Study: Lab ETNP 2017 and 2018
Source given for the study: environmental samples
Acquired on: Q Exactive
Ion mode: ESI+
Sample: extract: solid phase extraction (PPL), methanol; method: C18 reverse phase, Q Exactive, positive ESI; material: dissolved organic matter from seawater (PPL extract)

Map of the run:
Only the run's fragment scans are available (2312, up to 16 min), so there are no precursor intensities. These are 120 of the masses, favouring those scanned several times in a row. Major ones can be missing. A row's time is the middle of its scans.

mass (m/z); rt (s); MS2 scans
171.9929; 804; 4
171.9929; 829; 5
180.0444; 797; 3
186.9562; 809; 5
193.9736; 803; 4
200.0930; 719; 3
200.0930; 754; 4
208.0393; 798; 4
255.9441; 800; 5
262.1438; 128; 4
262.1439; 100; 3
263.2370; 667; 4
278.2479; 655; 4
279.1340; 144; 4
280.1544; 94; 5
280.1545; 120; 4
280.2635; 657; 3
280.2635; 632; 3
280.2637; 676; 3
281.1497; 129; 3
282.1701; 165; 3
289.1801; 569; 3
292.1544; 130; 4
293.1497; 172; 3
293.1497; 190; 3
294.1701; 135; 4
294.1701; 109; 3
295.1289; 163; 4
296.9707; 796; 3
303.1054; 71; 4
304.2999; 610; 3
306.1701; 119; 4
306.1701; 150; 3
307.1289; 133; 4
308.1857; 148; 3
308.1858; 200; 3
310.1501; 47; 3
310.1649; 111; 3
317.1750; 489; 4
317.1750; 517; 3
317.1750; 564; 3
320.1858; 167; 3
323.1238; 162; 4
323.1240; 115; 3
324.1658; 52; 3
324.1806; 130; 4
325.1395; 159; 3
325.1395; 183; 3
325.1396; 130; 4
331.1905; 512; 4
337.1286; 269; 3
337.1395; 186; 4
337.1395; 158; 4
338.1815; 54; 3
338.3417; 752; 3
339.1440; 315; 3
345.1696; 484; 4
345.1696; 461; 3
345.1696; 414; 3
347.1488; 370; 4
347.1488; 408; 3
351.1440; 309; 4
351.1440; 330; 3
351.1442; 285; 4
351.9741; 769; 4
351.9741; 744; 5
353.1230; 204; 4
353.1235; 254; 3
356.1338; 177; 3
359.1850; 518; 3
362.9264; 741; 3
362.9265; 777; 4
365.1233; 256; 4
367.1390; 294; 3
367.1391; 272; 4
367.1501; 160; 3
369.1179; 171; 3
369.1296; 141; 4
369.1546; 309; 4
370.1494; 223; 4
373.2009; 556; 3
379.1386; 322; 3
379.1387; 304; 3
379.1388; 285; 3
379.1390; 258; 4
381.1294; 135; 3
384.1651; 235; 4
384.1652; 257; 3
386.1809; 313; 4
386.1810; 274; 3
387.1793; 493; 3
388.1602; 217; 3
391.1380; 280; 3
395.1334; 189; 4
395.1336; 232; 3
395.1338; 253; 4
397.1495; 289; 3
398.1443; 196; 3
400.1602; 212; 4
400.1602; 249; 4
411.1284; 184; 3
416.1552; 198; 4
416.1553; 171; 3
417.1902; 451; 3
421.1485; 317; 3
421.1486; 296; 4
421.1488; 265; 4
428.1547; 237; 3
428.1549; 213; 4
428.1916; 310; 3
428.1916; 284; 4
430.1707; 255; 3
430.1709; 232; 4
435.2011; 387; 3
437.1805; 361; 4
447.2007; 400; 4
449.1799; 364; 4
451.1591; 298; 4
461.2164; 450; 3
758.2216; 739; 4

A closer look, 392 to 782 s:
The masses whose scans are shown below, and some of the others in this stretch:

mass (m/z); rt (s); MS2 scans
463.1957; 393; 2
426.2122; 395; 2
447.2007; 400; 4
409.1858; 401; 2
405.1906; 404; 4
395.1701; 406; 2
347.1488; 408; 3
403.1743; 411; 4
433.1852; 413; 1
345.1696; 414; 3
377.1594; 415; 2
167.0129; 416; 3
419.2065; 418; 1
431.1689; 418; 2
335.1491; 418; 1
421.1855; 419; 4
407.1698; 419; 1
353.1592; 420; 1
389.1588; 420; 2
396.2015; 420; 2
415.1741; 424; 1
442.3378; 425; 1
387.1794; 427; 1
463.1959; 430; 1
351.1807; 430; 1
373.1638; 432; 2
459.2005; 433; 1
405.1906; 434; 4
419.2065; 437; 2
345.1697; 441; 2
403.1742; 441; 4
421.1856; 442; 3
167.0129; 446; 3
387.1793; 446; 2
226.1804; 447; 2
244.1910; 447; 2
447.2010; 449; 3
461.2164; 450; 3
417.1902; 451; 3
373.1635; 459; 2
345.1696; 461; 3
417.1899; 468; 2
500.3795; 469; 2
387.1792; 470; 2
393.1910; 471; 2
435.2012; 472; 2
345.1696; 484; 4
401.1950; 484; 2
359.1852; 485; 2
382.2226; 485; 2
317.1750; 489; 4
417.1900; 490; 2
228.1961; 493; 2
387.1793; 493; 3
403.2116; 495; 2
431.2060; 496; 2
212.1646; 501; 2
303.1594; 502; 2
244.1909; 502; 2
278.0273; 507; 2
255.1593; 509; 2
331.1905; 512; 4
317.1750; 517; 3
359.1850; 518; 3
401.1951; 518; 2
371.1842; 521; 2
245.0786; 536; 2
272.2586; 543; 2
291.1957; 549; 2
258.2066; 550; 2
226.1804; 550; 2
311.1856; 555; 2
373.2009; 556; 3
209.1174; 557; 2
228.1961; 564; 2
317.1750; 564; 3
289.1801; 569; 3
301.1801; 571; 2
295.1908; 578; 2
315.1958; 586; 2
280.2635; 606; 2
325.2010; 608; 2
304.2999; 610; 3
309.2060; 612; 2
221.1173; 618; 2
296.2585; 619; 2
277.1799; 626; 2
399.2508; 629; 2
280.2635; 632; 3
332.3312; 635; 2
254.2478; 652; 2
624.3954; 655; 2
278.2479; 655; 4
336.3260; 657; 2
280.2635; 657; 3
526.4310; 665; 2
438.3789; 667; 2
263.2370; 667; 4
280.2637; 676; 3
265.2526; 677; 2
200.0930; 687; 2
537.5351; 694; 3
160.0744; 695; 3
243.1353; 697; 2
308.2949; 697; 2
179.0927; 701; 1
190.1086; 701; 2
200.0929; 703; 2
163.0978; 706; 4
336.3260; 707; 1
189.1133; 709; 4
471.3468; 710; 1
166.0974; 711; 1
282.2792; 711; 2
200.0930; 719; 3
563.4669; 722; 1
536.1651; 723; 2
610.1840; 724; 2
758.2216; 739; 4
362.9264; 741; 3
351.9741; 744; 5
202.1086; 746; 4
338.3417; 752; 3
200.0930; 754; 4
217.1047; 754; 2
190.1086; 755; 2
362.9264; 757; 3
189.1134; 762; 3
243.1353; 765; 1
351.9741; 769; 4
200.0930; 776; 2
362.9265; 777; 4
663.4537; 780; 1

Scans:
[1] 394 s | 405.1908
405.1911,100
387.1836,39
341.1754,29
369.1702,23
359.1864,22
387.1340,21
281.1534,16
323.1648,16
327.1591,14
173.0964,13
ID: C22H29O7+; most likely C22H28O7 as [M+H]+. No structure assigned. (p = 0.82).
Annotated peaks: 173.0964 C12H13O+; 281.1534 C19H21O2+; 323.1648 C21H23O3+; 327.1591 C20H23O4+ (C2H6O3 lost); 341.1754 C21H25O4+ (CH2O2 + H2O lost); 359.1864 C21H27O5+ (CH2O2 lost); 369.1702 C22H25O5+ (2 H2O lost); 405.1911 precursor

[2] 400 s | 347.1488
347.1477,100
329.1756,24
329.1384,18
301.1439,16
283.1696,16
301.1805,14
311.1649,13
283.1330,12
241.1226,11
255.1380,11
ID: C19H23O6+; most likely C19H22O6 as [M+H]+. No structure assigned. (p = 0.92).
Annotated peaks: 241.1226 C16H17O2+; 255.1380 C17H19O2+ (C2H4O4 lost); 283.1330 C18H19O3+ (CH2O2 + H2O lost); 301.1439 C18H21O4+ (CH2O2 lost); 329.1384 C19H21O5+ (H2O lost); 347.1477 precursor

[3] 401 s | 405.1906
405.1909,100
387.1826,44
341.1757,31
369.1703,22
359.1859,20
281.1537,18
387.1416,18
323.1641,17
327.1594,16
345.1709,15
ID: C22H29O7+; most likely C22H28O7 as [M+H]+. No structure assigned. (p = 0.82).
Annotated peaks: 281.1537 C19H21O2+; 323.1641 C21H23O3+; 327.1594 C20H23O4+ (C2H6O3 lost); 341.1757 C21H25O4+ (CH2O2 + H2O lost); 345.1709 C20H25O5+ (C2H4O2 lost); 359.1859 C21H27O5+ (CH2O2 lost); 369.1703 C22H25O5+ (2 H2O lost); 405.1909 precursor

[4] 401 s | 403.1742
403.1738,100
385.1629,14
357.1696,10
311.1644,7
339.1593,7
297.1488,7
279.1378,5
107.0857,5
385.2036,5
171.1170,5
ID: Ion formula probably C22H27O7+. This scan alone may not settle the call. (p = 0.90).
Annotated peaks: 107.0857 C8H11+; 171.1170 C13H15+; 279.1378 C19H19O2+; 297.1488 C19H21O3+; 311.1644 C20H23O3+ (C2H4O4 lost); 339.1593 C21H23O4+ (CH2O2 + H2O lost); 357.1696 C21H25O5+ (CH2O2 lost); 403.1738 precursor

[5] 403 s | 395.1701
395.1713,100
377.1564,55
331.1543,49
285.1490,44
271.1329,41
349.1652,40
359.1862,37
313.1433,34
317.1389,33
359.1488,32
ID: C20H27O8+; most likely C20H26O8 as [M+H]+. No structure assigned. (p = 0.87).
Annotated peaks: 271.1329 C17H19O3+; 285.1490 C18H21O3+; 313.1433 C19H21O4+; 317.1389 C18H21O5+ (C2H6O3 lost); 331.1543 C19H23O5+ (CH2O2 + H2O lost); 349.1652 C19H25O6+ (CH2O2 lost); 359.1488 C20H23O6+ (2 H2O lost); 395.1713 precursor

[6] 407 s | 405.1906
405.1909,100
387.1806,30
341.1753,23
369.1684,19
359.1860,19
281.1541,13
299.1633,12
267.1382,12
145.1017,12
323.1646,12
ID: C22H29O7+; most likely C22H28O7 as [M+H]+. No structure assigned. (p = 0.80).
Annotated peaks: 145.1017 C11H13+; 267.1382 C18H19O2+; 281.1541 C19H21O2+; 323.1646 C21H23O3+; 341.1753 C21H25O4+ (CH2O2 + H2O lost); 359.1860 C21H27O5+ (CH2O2 lost); 387.1806 C22H27O6+ (H2O lost); 405.1909 precursor

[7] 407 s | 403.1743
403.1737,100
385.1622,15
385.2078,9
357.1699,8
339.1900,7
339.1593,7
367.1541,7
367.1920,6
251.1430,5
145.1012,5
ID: Ion formula probably C22H27O7+. This scan alone may not settle the call. (p = 0.88).
Annotated peaks: 145.1012 C11H13+; 251.1430 C18H19O+; 339.1593 C21H23O4+ (CH2O2 + H2O lost); 357.1699 C21H25O5+ (CH2O2 lost); 367.1541 C22H23O5+ (2 H2O lost); 403.1737 precursor

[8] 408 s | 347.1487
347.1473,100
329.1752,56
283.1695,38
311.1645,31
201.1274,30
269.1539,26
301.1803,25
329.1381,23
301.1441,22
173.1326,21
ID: C19H23O6+; most likely C19H22O6 as [M+H]+. No structure assigned. (p = 0.92).
Annotated peaks: 173.1326 C13H17+; 201.1274 C14H17O+; 269.1539 C18H21O2+ (CH2O4 lost); 301.1441 C18H21O4+ (CH2O2 lost); 329.1381 C19H21O5+ (H2O lost); 347.1473 precursor

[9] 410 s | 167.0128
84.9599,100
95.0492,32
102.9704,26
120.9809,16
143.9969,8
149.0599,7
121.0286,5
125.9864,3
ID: Likely inorganic or metal-containing ion. (p = 0.80)

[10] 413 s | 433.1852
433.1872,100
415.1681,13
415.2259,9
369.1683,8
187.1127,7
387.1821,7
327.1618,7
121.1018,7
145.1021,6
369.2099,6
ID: Ion formula probably C23H29O8+.

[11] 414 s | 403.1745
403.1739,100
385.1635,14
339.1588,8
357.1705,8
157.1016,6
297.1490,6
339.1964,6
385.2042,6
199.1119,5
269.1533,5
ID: Ion formula probably C22H27O7+. (p = 0.90).
Annotated peaks: 157.1016 C12H13+; 199.1119 C14H15O+; 269.1533 C18H21O2+; 297.1490 C19H21O3+; 339.1588 C21H23O4+ (CH2O2 + H2O lost); 357.1705 C21H25O5+ (CH2O2 lost); 403.1739 precursor

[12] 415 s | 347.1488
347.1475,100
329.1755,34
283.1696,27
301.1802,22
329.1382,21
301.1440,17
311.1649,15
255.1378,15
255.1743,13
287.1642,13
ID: C19H23O6+; most likely C19H22O6 as [M+H]+. No structure assigned. (p = 0.92).
Annotated peaks: 255.1378 C17H19O2+ (C2H4O4 lost); 301.1440 C18H21O4+ (CH2O2 lost); 329.1382 C19H21O5+ (H2O lost); 347.1475 precursor

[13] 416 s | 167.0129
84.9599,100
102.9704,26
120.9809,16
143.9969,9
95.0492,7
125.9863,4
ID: Likely inorganic or metal-containing ion. (p = 0.80)

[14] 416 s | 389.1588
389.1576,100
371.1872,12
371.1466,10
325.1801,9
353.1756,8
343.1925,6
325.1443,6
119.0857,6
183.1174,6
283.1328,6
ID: Probably not a sample metabolite as such: calcium adduct ion, CaC15H29N2O7+. (p = 0.53)

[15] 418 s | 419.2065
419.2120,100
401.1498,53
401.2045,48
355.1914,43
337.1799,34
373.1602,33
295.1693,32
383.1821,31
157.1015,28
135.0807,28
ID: Ion formula C23H31O7+; adduct and structure open. This scan alone may not settle the call. (p = 0.97).
Annotated peaks: 135.0807 C9H11O+; 157.1015 C12H13+; 295.1693 C20H23O2+; 337.1799 C22H25O3+; 355.1914 C22H27O4+ (CH2O2 + H2O lost)

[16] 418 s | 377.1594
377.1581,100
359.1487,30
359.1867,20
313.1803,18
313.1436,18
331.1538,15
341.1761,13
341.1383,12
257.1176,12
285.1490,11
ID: C20H25O7+; most likely C20H24O7 as [M+H]+. No structure assigned. (p = 0.77).
Annotated peaks: 257.1176 C16H17O3+; 285.1490 C18H21O3+ (C2H4O4 lost); 313.1436 C19H21O4+ (CH2O2 + H2O lost); 331.1538 C19H23O5+ (CH2O2 lost); 341.1383 C20H21O5+ (2 H2O lost); 359.1487 C20H23O6+ (H2O lost); 377.1581 precursor

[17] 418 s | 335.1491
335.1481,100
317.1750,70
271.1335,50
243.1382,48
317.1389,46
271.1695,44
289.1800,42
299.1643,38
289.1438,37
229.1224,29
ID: C18H23O6+; most likely C18H22O6 as [M+H]+. No structure assigned. (p = 0.74).
Annotated peaks: 229.1224 C15H17O2+; 243.1382 C16H19O2+ (C2H4O4 lost); 271.1335 C17H19O3+ (CH2O2 + H2O lost); 289.1438 C17H21O4+ (CH2O2 lost); 317.1389 C18H21O5+ (H2O lost); 335.1481 precursor

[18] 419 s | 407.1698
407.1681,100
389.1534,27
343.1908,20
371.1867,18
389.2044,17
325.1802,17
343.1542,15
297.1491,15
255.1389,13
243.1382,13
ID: C21H27O8+; most likely C21H26O8 as [M+H]+. No structure assigned. (p = 0.83).
Annotated peaks: 243.1382 C16H19O2+; 255.1389 C17H19O2+; 297.1491 C19H21O3+; 343.1542 C20H23O5+ (CH2O2 + H2O lost); 407.1681 precursor

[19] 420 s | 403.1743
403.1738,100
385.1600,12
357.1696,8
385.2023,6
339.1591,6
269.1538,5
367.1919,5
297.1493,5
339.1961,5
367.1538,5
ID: Ion formula probably C22H27O7+. This scan alone may not settle the call. (p = 0.84).
Annotated peaks: 269.1538 C18H21O2+; 297.1493 C19H21O3+; 339.1591 C21H23O4+ (CH2O2 + H2O lost); 357.1696 C21H25O5+ (CH2O2 lost); 367.1538 C22H23O5+ (2 H2O lost); 403.1738 precursor

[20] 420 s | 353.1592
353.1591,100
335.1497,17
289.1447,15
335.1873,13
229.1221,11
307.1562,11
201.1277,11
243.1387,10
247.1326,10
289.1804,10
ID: C18H25O7+; most likely C18H24O7 as [M+H]+. No structure assigned. (p = 0.86).
Annotated peaks: 201.1277 C14H17O+; 229.1221 C15H17O2+; 243.1387 C16H19O2+; 247.1326 C15H19O3+; 289.1447 C17H21O4+ (CH2O2 + H2O lost); 335.1497 C18H23O6+ (H2O lost); 353.1591 precursor

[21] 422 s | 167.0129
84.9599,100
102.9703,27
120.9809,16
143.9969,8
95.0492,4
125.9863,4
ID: Likely inorganic or metal-containing ion. (p = 0.80)

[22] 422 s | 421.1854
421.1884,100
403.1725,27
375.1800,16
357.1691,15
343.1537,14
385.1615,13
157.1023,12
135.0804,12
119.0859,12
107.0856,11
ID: C22H29O8+; most likely C22H28O8 as [M+H]+. No structure assigned. (p = 0.86).
Annotated peaks: 107.0856 C8H11+; 119.0859 C9H11+; 135.0804 C9H11O+; 157.1023 C12H13+; 343.1537 C20H23O5+ (C2H6O3 lost); 357.1691 C21H25O5+ (CH2O2 + H2O lost); 375.1800 C21H27O6+ (CH2O2 lost); 421.1884 precursor

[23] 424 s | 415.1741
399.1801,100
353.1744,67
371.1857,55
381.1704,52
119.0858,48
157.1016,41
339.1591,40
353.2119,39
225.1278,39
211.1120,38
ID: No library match. Candidate ion formulas, none certain: C23H27O7+, score 0.20. Neutral losses: CO2 to 371.1857. Low-mass fragments fit 157.1016 C12H13+, 119.0858 C9H11+.

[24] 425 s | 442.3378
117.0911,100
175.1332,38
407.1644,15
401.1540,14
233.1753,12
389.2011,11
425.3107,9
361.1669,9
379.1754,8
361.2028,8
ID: Ion formula probably C21H48NO8+. This ion alone may not settle the call. (p = 0.88).
Annotated peaks: 117.0911 C6H13O2+; 175.1332 C9H19O3+; 233.1753 C12H25O4+; 425.3107 C21H45O8+ (NH3 lost)

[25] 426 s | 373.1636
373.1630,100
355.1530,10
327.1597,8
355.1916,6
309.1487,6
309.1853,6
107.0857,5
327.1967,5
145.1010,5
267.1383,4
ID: Ion formula probably C19H26NaO6+. This ion alone may not settle the call. (p = 0.75).
Annotated peaks: 107.0857 C8H11+; 145.1010 C11H13+; 267.1383 C18H19O2+; 355.1530 C19H24NaO5+ (H2O lost); 373.1630 precursor

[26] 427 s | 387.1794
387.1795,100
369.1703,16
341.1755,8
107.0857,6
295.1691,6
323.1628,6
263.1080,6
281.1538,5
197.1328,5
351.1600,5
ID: Ion formula probably C22H27O6+. (p = 0.64).
Annotated peaks: 107.0857 C8H11+; 197.1328 C15H17+; 281.1538 C19H21O2+; 295.1691 C20H23O2+ (C2H4O4 lost); 341.1755 C21H25O4+ (CH2O2 lost); 351.1600 C22H23O4+ (2 H2O lost); 369.1703 C22H25O5+ (H2O lost); 387.1795 precursor

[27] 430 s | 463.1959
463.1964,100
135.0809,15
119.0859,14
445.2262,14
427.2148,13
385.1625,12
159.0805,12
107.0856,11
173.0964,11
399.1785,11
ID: Ion formula probably C24H31O9+. (p = 0.81).
Annotated peaks: 107.0856 C8H11+; 119.0859 C9H11+; 135.0809 C9H11O+; 159.0805 C11H11O+; 173.0964 C12H13O+; 463.1964 precursor

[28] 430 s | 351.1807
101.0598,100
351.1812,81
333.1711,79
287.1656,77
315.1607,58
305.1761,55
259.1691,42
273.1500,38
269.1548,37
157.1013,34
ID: C19H27O6+; most likely C19H26O6 as [M+H]+. No structure assigned. (p = 0.85).
Annotated peaks: 101.0598 C5H9O2+; 157.1013 C12H13+; 259.1691 C17H23O2+ (C2H4O4 lost); 305.1761 C18H25O4+ (CH2O2 lost); 333.1711 C19H25O5+ (H2O lost); 351.1812 precursor

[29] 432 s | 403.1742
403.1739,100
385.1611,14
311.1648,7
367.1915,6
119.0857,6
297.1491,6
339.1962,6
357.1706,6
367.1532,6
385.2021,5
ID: Ion formula probably C22H27O7+. This scan alone may not settle the call. (p = 0.81).
Annotated peaks: 119.0857 C9H11+; 297.1491 C19H21O3+; 311.1648 C20H23O3+ (C2H4O4 lost); 357.1706 C21H25O5+ (CH2O2 lost); 367.1532 C22H23O5+ (2 H2O lost); 403.1739 precursor

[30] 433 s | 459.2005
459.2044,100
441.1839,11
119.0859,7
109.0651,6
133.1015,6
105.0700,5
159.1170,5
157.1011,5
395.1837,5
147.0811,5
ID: Ion formula probably C25H31O8+. This scan alone may not settle the call. (p = 0.80).
Annotated peaks: 105.0700 C8H9+; 109.0651 C7H9O+; 119.0859 C9H11+; 133.1015 C10H13+; 147.0811 C10H11O+; 157.1011 C12H13+; 159.1170 C12H15+; 459.2044 precursor

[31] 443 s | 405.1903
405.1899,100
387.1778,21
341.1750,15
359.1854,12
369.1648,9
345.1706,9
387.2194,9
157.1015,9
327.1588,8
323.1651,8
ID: C22H29O7+; most likely C22H28O7 as [M+H]+. No structure assigned. (p = 0.86).
Annotated peaks: 157.1015 C12H13+; 323.1651 C21H23O3+; 327.1588 C20H23O4+ (C2H6O3 lost); 341.1750 C21H25O4+ (CH2O2 + H2O lost); 345.1706 C20H25O5+ (C2H4O2 lost); 359.1854 C21H27O5+ (CH2O2 lost); 405.1899 precursor

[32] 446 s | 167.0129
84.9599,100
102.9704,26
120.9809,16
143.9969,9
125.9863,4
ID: Likely inorganic or metal-containing ion. (p = 0.80)

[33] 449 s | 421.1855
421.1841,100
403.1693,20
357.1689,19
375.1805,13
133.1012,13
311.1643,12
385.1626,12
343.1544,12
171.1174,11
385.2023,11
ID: C22H29O8+; most likely C22H28O8 as [M+H]+. No structure assigned. (p = 0.82).
Annotated peaks: 133.1012 C10H13+; 171.1174 C13H15+; 311.1643 C20H23O3+; 343.1544 C20H23O5+ (C2H6O3 lost); 357.1689 C21H25O5+ (CH2O2 + H2O lost); 375.1805 C21H27O6+ (CH2O2 lost); 421.1841 precursor

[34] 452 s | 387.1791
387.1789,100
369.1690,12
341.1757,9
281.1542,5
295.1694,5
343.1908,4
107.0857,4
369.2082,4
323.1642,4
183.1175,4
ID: Ion formula C22H27O6+; adduct and structure open. This scan alone may not settle the call. (p = 0.95).
Annotated peaks: 107.0857 C8H11+; 183.1175 C14H15+; 281.1542 C19H21O2+; 295.1694 C20H23O2+ (C2H4O4 lost); 323.1642 C21H23O3+ (CH2O2 + H2O lost); 341.1757 C21H25O4+ (CH2O2 lost); 343.1908 C21H27O4+ (CO2 lost); 369.1690 C22H25O5+ (H2O lost); 387.1789 precursor

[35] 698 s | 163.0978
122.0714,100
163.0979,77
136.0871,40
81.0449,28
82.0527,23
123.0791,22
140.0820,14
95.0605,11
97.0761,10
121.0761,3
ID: Ion formula C8H11N4+; adduct and structure open. (p = 1.00).
Annotated peaks: 81.0449 C4H5N2+ (C4H6N2 lost); 95.0605 C5H7N2+ (C3H4N2 lost); 97.0761 C5H9N2+ (C3H2N2 lost); 122.0714 C6H8N3+ (C2H3N lost); 123.0791 C6H9N3+•; 136.0871 C7H10N3+ (HCN lost); 163.0979 precursor

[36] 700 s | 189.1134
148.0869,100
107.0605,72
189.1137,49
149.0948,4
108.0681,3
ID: Ion formula C10H13N4+; adduct and structure open. (p = 0.99).
Annotated peaks: 107.0605 C6H7N2+ (C4H6N2 lost); 148.0869 C8H10N3+ (C2H3N lost); 189.1137 precursor

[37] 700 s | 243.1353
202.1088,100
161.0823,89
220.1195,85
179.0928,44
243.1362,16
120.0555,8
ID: Ion formula C12H15N6+; adduct and structure open. This ion alone may not settle the call. (p = 0.98).
Annotated peaks: 120.0555 C6H6N3+; 161.0823 C8H9N4+ (C4H6N2 lost); 202.1088 C10H12N5+ (C2H3N lost); 243.1362 precursor

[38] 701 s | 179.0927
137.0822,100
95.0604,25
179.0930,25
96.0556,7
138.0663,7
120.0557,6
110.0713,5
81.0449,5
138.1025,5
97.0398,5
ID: Ion formula C8H11N4O+; adduct and structure open. (p = 1.00).
Annotated peaks: 81.0449 C4H5N2+ (C4H6N2O lost); 95.0604 C5H7N2+ (C3H4N2O lost); 96.0556 C4H6N3+ (C4H5NO lost); 97.0398 C4H5N2O+ (C4H6N2 lost); 110.0713 C5H8N3+ (C3H3NO lost); 120.0557 C6H6N3+ (C2H5NO lost); 137.0822 C6H9N4+ (C2H2O lost); 138.0663 C6H8N3O+ (C2H3N lost); 179.0930 precursor

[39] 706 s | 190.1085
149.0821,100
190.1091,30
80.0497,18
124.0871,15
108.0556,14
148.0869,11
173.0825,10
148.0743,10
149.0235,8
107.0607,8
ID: Ion formula C9H12N5+; adduct and structure open. (p = 0.99).
Annotated peaks: 80.0497 C5H6N+; 107.0607 C6H7N2+ (C3H5N3 lost); 108.0556 C5H6N3+ (C4H6N2 lost); 124.0871 C6H10N3+ (C3H2N2 lost); 148.0869 C8H10N3+ (CH2N2 lost); 149.0821 C7H9N4+ (C2H3N lost); 173.0825 C9H9N4+ (NH3 lost); 190.1091 precursor

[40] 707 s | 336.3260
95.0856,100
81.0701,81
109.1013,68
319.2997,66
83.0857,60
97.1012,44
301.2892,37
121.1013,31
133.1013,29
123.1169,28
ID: C22H42NO+; most likely C22H41NO as [M+H]+. No structure assigned. (p = 0.95).
Annotated peaks: 81.0701 C6H9+; 83.0857 C6H11+; 95.0856 C7H11+; 97.1012 C7H13+; 109.1013 C8H13+; 121.1013 C9H13+; 123.1169 C9H15+; 133.1013 C10H13+; 301.2892 C22H37+ (H2O + NH3 lost); 319.2997 C22H39O+ (NH3 lost)

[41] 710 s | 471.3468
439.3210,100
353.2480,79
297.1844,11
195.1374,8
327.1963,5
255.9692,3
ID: C30H47O4+; most likely C30H46O4 as [M+H]+. No structure assigned. (p = 0.87).
Annotated peaks: 195.1374 C12H19O2+; 297.1844 C20H25O2+; 327.1963 C21H27O3+; 353.2480 C24H33O2+; 439.3210 C29H43O3+ (CH4O lost)

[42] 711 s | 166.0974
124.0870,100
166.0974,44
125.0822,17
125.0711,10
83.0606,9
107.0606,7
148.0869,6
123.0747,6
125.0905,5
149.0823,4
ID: Ion formula C8H12N3O+; adduct and structure open. (p = 0.99).
Annotated peaks: 83.0606 C4H7N2+ (C4H5NO lost); 107.0606 C6H7N2+ (C2H5NO lost); 124.0870 C6H10N3+ (C2H2O lost); 125.0711 C6H9N2O+ (C2H3N lost); 148.0869 C8H10N3+ (H2O lost); 166.0974 precursor

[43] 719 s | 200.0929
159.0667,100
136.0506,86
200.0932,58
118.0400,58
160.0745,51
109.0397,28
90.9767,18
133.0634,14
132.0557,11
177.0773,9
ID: Ion formula C10H10N5+; adduct and structure open. (p = 0.93).
Annotated peaks: 118.0400 C6H4N3+ (C4H6N2 lost); 132.0557 C7H6N3+ (C3H4N2 lost); 133.0634 C7H7N3+•; 159.0667 C8H7N4+ (C2H3N lost); 160.0745 C8H8N4+•; 200.0932 precursor

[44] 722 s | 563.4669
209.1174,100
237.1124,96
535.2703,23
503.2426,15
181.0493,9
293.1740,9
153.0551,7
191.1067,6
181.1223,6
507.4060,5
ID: C35H63O5+; most likely C35H62O5 as [M+H]+. No structure assigned. (p = 0.95).
Annotated peaks: 153.0551 C8H9O3+; 181.0493 C9H9O4+; 181.1223 C11H17O2+; 191.1067 C12H15O2+; 209.1174 C12H17O3+; 237.1124 C13H17O4+; 293.1740 C17H25O4+; 507.4060 C31H55O5+ (C4H8 lost)

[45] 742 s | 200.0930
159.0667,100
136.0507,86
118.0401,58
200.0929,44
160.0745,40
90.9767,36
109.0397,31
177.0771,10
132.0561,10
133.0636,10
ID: Ion formula C10H10N5+; adduct and structure open. (p = 0.93).
Annotated peaks: 118.0401 C6H4N3+ (C4H6N2 lost); 132.0561 C7H6N3+ (C3H4N2 lost); 159.0667 C8H7N4+ (C2H3N lost); 160.0745 C8H8N4+•; 200.0929 precursor

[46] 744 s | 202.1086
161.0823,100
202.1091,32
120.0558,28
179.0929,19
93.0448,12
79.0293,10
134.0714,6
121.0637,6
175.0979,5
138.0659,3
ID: Ion formula C10H12N5+; adduct and structure open. (p = 0.99).
Annotated peaks: 79.0293 C4H3N2+; 93.0448 C5H5N2+; 120.0558 C6H6N3+ (C4H6N2 lost); 134.0714 C7H8N3+ (C3H4N2 lost); 161.0823 C8H9N4+ (C2H3N lost); 175.0979 C9H11N4+ (HCN lost); 202.1091 precursor

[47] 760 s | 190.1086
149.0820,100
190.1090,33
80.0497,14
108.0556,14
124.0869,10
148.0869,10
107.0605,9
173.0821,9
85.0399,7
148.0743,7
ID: Ion formula C9H12N5+; adduct and structure open. (p = 0.99).
Annotated peaks: 80.0497 C5H6N+; 107.0605 C6H7N2+ (C3H5N3 lost); 108.0556 C5H6N3+ (C4H6N2 lost); 124.0869 C6H10N3+ (C3H2N2 lost); 148.0869 C8H10N3+ (CH2N2 lost); 149.0820 C7H9N4+ (C2H3N lost); 173.0821 C9H9N4+ (NH3 lost); 190.1090 precursor

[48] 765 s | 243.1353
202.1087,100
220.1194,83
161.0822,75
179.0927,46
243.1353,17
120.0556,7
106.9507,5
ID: Ion formula C12H15N6+; adduct and structure open. This ion alone may not settle the call. (p = 0.98).
Annotated peaks: 120.0556 C6H6N3+; 161.0822 C8H9N4+ (C4H6N2 lost); 202.1087 C10H12N5+ (C2H3N lost); 243.1353 precursor

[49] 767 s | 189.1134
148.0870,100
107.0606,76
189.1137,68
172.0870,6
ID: Ion formula C10H13N4+; adduct and structure open. (p = 0.99).
Annotated peaks: 107.0606 C6H7N2+ (C4H6N2 lost); 148.0870 C8H10N3+ (C2H3N lost); 172.0870 C10H10N3+ (NH3 lost); 189.1137 precursor

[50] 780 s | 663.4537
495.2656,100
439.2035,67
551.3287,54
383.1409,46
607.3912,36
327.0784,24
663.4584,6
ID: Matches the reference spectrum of Tris(2,4-di-tert-butylphenyl)phosphate. Formula C42H63O4P, ion [M+H]+, structure c1(C(C)(C)C)ccc(OP(=O)(Oc2ccc(C(C)(C)C)cc2C(C)(C)C)Oc2ccc(C(C)(C)C)cc2C(C)(C)C)c(C(C)(C)C)c1.
Annotated peaks: 383.1409 C22H24O4P+; 439.2035 C26H32O4P+; 495.2656 C30H40O4P+; 551.3287 C34H48O4P+; 607.3912 C38H56O4P+ (C4H8 lost); 663.4584 precursor

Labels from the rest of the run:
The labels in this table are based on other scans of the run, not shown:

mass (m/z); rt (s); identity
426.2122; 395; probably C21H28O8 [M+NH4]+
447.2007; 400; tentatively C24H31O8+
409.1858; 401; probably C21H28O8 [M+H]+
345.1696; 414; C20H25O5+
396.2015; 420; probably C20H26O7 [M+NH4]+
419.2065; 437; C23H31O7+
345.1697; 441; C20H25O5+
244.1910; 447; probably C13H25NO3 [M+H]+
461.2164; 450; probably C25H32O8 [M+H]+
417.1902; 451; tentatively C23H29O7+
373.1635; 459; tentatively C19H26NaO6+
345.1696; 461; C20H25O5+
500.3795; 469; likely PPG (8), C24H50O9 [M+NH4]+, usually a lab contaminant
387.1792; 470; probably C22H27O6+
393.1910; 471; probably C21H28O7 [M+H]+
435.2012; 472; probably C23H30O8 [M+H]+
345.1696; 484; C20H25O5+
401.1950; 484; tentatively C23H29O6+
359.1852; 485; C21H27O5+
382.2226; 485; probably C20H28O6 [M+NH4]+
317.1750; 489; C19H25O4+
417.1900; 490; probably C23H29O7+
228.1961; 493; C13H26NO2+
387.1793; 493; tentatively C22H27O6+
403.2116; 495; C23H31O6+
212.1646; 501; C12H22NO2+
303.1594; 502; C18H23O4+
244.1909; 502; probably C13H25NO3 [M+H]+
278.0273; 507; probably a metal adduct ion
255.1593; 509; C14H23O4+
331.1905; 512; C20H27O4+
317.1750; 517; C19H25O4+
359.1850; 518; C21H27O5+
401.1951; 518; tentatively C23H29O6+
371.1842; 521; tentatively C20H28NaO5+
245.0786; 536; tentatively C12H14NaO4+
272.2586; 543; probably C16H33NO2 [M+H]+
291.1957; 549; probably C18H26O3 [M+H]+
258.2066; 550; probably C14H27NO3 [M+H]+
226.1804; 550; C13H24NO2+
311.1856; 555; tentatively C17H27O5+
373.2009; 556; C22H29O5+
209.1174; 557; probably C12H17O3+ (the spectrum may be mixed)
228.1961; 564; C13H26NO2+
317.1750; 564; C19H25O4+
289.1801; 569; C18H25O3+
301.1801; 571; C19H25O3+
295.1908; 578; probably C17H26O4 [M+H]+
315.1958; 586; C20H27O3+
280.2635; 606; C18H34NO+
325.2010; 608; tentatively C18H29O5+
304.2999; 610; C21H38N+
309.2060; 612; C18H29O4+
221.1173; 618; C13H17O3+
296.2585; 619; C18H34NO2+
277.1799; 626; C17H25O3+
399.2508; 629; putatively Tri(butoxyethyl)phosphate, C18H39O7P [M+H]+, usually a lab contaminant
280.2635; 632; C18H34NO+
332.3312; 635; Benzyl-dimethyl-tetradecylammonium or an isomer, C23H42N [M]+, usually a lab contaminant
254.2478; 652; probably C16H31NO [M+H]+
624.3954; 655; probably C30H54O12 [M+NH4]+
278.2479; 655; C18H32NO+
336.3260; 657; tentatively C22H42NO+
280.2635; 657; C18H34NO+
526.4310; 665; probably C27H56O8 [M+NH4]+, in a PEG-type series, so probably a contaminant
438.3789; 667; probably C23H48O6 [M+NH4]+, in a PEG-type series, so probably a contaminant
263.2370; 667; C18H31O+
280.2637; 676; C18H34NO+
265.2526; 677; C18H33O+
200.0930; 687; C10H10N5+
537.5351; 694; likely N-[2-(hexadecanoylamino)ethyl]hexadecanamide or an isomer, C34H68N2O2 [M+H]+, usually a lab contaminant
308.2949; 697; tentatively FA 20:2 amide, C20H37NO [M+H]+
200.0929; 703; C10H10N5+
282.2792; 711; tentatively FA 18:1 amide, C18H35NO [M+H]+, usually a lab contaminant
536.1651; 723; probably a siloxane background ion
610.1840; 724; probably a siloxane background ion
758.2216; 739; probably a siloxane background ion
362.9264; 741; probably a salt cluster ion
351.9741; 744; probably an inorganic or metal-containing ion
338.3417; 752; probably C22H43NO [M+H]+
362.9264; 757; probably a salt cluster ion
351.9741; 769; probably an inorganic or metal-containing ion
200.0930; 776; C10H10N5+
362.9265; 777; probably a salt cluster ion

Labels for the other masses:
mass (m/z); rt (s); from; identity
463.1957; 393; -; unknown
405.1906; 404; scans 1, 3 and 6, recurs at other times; probably C22H28O7 [M+H]+ (perhaps background, or a peak's tail)
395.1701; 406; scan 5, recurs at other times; probably C20H26O8 [M+H]+ (perhaps background, or a peak's tail)
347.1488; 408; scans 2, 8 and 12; probably C19H22O6 [M+H]+
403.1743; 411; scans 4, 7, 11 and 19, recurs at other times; tentatively C22H27O7+ (perhaps background, or a peak's tail)
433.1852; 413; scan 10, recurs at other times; tentatively C23H29O8+ (perhaps background, or a peak's tail)
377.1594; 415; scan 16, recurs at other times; probably C20H24O7 [M+H]+ (perhaps background, or a peak's tail)
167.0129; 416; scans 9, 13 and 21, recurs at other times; probably an inorganic or metal-containing ion (perhaps background, or a peak's tail)
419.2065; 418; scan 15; probably C23H31O7+
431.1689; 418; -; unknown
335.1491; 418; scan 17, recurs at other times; probably C18H22O6 [M+H]+ (perhaps background, or a peak's tail)
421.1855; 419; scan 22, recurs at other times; probably C22H28O8 [M+H]+ (perhaps background, or a peak's tail)
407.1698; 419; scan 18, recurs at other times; probably C21H26O8 [M+H]+ (perhaps background, or a peak's tail)
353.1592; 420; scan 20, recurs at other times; probably C18H24O7 [M+H]+ (perhaps background, or a peak's tail)
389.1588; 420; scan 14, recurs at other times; probably a calcium adduct ion (perhaps background, or a peak's tail)
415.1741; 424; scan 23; unknown
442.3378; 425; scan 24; tentatively C21H48NO8+
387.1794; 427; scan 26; tentatively C22H27O6+
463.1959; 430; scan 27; tentatively C24H31O9+
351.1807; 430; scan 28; probably C19H26O6 [M+H]+
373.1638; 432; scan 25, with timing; probably [M+Na]+ of the molecule that gives 351.1807 (C19H26O6)
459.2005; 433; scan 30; tentatively C25H31O8+
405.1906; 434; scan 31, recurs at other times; probably C22H28O7 [M+H]+ (perhaps background, or a peak's tail)
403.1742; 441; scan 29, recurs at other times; tentatively C22H27O7+ (perhaps background, or a peak's tail)
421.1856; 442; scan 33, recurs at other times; probably C22H28O8 [M+H]+ (perhaps background, or a peak's tail)
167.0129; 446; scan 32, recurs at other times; probably an inorganic or metal-containing ion (perhaps background, or a peak's tail)
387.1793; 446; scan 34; probably C22H27O6+
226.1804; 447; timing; probably [M+H-H2O]+ of the molecule that gives 244.1910 (C13H25NO3)
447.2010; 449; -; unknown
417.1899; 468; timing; probably [M+H-H2O]+ of the molecule that gives 435.2012 (C23H30O8)
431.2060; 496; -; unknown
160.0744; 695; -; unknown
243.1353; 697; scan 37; probably C12H15N6+
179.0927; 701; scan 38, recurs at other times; C8H11N4O+ (perhaps background, or a peak's tail)
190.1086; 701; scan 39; C9H12N5+
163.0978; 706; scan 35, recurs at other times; C8H11N4+ (perhaps background, or a peak's tail)
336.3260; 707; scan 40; probably C22H41NO [M+H]+
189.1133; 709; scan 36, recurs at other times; C10H13N4+ (perhaps background, or a peak's tail)
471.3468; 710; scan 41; probably C30H46O4 [M+H]+
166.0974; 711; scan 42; C8H12N3O+
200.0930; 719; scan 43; C10H10N5+
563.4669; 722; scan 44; probably C35H62O5 [M+H]+
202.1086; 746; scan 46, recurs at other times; C10H12N5+ (perhaps background, or a peak's tail)
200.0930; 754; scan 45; C10H10N5+
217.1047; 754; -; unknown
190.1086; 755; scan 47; C9H12N5+
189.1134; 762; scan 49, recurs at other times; C10H13N4+ (perhaps background, or a peak's tail)
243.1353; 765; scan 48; probably C12H15N6+
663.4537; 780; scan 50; putatively Tris(2,4-di-tert-butylphenyl)phosphate, C42H63O4P [M+H]+, usually a lab contaminant

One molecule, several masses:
- At 430 s, 2 masses probably come from one molecule, C19H26O6: 351.1807 [M+H]+ and 373.1638 [M+Na]+.
- At 447 s, 2 masses probably come from one molecule, C13H25NO3: 244.1910 [M+H]+ and 226.1804 [M+H-H2O]+.
- At 472 s, 2 masses probably come from one molecule, C23H30O8: 435.2012 [M+H]+ and 417.1899 [M+H-H2O]+.